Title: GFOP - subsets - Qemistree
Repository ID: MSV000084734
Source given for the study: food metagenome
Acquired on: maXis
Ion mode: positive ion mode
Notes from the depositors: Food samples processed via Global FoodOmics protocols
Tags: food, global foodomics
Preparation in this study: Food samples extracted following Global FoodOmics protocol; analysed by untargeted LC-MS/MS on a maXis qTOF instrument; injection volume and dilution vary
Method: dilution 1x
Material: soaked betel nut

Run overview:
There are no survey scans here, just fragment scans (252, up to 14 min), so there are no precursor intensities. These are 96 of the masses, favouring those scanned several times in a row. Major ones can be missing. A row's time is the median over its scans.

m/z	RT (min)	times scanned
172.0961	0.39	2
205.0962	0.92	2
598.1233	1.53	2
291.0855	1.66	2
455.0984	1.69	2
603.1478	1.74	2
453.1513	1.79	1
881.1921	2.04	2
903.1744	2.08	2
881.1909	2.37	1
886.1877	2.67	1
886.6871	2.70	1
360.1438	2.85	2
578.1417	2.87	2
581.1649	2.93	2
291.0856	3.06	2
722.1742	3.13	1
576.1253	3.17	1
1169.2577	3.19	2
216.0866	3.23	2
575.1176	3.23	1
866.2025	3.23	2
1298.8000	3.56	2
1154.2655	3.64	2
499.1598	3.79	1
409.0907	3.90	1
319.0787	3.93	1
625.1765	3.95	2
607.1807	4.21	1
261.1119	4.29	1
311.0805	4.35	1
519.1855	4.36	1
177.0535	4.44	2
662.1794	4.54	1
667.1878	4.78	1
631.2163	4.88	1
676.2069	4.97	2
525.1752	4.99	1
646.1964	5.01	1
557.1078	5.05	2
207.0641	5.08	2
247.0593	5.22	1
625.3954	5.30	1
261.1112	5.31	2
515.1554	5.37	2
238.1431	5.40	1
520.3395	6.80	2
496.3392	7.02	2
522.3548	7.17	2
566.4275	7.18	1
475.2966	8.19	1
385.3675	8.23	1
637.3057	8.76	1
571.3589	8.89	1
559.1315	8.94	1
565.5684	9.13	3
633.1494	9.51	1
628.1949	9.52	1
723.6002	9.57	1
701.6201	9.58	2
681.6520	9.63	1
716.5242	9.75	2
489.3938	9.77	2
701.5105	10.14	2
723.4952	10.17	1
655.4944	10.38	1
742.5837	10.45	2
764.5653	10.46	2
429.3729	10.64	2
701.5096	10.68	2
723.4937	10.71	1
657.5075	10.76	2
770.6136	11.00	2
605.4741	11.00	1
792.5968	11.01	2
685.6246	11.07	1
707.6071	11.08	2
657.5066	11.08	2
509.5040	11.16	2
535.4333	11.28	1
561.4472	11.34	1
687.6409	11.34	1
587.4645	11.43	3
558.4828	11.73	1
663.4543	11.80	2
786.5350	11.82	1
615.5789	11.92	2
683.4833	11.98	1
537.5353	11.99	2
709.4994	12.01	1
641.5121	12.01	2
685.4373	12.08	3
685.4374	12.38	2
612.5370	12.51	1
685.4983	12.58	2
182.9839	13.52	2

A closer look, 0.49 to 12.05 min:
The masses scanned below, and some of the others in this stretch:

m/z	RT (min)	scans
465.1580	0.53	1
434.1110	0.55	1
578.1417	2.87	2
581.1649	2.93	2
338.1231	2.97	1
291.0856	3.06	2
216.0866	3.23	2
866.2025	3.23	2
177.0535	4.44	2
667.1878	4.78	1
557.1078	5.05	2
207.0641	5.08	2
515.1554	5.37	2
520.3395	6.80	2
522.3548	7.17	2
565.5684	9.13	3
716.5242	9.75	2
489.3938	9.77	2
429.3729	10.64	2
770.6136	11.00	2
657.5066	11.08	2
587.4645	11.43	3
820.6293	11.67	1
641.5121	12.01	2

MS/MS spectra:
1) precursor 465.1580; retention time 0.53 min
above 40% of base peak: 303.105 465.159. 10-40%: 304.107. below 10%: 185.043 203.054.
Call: Losses from the precursor: C6H10O5 to 303.105. Ranked ion formulas (unconfirmed): C24H25N4O4S+ 0.09. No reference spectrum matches.

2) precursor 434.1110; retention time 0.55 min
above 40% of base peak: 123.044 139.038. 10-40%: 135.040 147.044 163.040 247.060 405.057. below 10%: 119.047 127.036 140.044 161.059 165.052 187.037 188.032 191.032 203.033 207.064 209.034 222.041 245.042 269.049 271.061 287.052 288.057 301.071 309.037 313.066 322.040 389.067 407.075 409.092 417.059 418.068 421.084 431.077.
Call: Ranked ion formulas (unconfirmed): C21H21KN3O5+ 0.12. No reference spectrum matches.

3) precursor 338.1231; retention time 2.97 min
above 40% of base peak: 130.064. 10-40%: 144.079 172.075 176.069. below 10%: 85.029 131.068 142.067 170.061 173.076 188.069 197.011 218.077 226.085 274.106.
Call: Tentatively N-glucopyranosyl indole-3-acetic acid, O=C(O)Cc1cn(C2OC(CO)C(O)C(O)C2O)c2ccccc12 (C16H19NO7, [M+H]+). (p = 0.67).
Candidates for C16H19NO7 [M+H]+, with the chance of each: N-glucopyranosyl indole-3-acetic acid, O=C(O)Cc1cn(C2OC(CO)C(O)C(O)C2O)c2ccccc12 (0.67) | other (0.33)
Peak formulas, by exact mass: 85.029 = C4H5O2+ | 130.064 = C9H8N+ | 144.079 = C10H10N+ | 172.075 = C11H10NO+ | 176.069 = C10H10NO2+ | 188.069 = C11H10NO2+ | 274.106 = C15H16NO4+

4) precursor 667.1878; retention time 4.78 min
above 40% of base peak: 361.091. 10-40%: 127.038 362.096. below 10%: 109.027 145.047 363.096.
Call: C30H35O17+; most likely C30H34O17 as [M+H]+. No structure assigned. (p = 0.97). Likely class: Flavonoids.
Candidates for C30H34O17 [M+H]+, with the chance of each: COc1cc(-c2cc(=O)c3c(O)c(OC)c(OC4OC(COC(=O)CC(C)(O)CC(=O)O)C(O)C(O)C4O)c(OC)c3o2)ccc1O (0.13) | COc1cc(-c2cc(=O)c3c(O)c(OC)c(O)c(OC)c3o2)ccc1OC1OC(COC(=O)CC(C)(O)CC(=O)O)C(O)C(O)C1O (0.09) | COc1cc(-c2cc(=O)c3c(O)c(OC)c(OC4OC(COC(=O)CC(C)(O)CC(=O)O)C(O)C(O)C4O)cc3o2)cc(OC)c1O (in silico) (0.07) | other (0.71)
Peak formulas, by exact mass: 127.038 = C6H7O3+ | 361.091 = C18H17O8+

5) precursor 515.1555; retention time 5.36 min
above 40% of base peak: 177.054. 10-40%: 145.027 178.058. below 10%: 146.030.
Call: Ion formula probably C26H27O11+. (p = 0.90). Likely class: Cinnamic acids and derivatives.
Peak formulas, by exact mass: 145.027 = C9H5O2+ | 177.054 = C10H9O3+

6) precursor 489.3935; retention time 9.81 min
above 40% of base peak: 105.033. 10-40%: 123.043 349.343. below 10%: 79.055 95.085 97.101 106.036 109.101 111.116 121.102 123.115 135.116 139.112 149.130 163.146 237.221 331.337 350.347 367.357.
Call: Ion formula probably C31H53O4+. (p = 0.88).
Peak formulas, by exact mass: 95.085 = C7H11+ | 97.101 = C7H13+ | 105.033 = C7H5O+ | 109.101 = C8H13+ | 121.102 = C9H13+ | 123.043 = C7H7O2+ | 123.115 = C9H15+ | 135.116 = C10H15+ | 139.112 = C9H15O+ | 237.221 = C16H29O+ | 349.343 = C24H45O+ | 367.357 = C24H47O2+

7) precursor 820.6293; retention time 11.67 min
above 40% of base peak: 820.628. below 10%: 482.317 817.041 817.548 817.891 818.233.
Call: The ion is C46H87NNaO9+. Another ion of the same compound would help confirm this.

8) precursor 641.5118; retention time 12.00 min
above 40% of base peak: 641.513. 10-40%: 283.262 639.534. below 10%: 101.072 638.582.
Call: Ion formula probably C41H69O5+. A better scan would help confirm this.

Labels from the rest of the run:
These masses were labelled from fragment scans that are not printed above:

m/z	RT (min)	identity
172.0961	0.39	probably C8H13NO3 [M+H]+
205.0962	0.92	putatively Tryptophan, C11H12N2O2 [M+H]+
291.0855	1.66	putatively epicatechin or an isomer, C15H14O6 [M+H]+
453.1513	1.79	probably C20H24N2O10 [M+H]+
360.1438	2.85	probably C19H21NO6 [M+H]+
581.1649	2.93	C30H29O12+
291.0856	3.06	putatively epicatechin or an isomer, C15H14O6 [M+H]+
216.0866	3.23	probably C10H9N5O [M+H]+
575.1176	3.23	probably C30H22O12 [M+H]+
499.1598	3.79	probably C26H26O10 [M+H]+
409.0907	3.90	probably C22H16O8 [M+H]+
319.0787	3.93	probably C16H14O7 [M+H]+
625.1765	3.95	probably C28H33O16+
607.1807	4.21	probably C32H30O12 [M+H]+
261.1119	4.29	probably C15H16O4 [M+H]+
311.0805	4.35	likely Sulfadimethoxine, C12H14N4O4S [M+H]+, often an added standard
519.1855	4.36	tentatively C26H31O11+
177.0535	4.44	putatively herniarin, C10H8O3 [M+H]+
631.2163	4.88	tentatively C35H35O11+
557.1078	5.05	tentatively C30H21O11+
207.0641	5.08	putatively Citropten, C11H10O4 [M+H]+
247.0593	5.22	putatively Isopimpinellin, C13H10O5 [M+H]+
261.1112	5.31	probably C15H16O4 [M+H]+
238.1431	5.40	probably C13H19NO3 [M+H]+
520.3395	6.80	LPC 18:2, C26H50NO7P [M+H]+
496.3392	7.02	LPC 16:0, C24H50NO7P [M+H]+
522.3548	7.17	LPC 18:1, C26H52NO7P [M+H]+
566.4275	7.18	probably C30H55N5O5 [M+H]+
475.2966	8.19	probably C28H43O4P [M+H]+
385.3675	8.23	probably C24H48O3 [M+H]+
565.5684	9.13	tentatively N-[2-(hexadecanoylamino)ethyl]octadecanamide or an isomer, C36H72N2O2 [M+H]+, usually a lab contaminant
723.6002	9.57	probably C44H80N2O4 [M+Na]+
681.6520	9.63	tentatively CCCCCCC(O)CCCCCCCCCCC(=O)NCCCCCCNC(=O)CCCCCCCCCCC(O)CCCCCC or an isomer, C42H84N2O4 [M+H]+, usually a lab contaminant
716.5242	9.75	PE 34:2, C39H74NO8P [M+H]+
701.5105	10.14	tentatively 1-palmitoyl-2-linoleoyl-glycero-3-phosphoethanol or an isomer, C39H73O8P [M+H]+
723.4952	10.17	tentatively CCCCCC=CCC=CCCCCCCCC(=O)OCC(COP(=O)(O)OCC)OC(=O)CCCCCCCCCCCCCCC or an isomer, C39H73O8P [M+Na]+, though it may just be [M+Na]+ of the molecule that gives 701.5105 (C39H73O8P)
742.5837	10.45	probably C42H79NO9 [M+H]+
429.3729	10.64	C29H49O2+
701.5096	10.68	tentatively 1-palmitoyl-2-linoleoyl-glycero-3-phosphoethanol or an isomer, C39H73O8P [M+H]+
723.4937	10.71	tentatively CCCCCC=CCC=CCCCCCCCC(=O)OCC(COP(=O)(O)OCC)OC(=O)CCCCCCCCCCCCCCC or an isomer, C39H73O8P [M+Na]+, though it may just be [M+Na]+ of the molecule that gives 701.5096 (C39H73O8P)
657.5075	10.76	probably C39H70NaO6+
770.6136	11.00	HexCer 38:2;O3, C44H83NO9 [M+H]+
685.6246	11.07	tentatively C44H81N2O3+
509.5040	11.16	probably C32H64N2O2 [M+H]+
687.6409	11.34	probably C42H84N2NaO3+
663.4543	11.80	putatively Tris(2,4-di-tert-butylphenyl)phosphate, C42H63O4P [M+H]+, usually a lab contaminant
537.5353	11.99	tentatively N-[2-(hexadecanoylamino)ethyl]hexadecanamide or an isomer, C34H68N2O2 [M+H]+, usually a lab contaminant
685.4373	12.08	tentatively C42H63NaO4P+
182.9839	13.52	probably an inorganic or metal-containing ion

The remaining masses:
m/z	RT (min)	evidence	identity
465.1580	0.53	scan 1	unknown
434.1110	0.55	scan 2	unknown
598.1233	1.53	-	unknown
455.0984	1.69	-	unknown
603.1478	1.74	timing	probably [2M+Na]+ of the molecule that gives 291.0855 (putatively epicatechin or an isomer)
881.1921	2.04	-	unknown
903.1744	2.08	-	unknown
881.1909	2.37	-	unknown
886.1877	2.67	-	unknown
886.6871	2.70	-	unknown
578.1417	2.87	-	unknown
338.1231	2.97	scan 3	tentatively N-glucopyranosyl indole-3-acetic acid, C16H19NO7 [M+H]+
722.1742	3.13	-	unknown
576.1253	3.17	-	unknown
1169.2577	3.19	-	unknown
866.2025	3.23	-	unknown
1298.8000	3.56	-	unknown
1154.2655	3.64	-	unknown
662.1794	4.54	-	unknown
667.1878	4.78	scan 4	probably C30H34O17 [M+H]+
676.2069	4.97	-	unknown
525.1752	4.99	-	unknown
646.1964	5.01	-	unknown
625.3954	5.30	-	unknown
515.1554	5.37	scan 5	tentatively C26H27O11+
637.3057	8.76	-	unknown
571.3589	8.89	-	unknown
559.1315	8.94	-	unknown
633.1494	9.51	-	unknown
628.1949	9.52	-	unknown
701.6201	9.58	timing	probably [M+H]+ of the molecule that gives 723.6002 (C44H80N2O4)
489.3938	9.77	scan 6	tentatively C31H53O4+
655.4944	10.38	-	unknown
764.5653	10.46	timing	probably [M+Na]+ of the molecule that gives 742.5837 (C42H79NO9)
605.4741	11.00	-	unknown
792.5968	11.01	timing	probably [M+Na]+ of the molecule that gives 770.6136 (HexCer 38:2;O3)
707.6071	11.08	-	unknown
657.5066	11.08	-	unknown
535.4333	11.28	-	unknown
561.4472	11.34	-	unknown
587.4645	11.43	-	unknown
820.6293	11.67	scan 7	probably C46H87NNaO9+
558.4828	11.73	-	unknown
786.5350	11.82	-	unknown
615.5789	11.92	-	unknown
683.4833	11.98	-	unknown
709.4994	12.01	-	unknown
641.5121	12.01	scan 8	tentatively C41H69O5+
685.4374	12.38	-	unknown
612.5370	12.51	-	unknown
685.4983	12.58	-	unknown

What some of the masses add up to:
- At 1.66 min, 2 masses probably come from one molecule, putatively epicatechin or an isomer (C15H14O6): 291.0855 [M+H]+ and 603.1478 [2M+Na]+.
- At 9.57 min, 2 masses probably come from one molecule, C44H80N2O4: 723.6002 [M+Na]+ and 701.6201 [M+H]+.
- At 10.45 min, 2 masses probably come from one molecule, C42H79NO9: 742.5837 [M+H]+ and 764.5653 [M+Na]+.
- At 11.00 min, 2 masses probably come from one molecule, HexCer 38:2;O3 (C44H83NO9): 770.6136 [M+H]+ and 792.5968 [M+Na]+.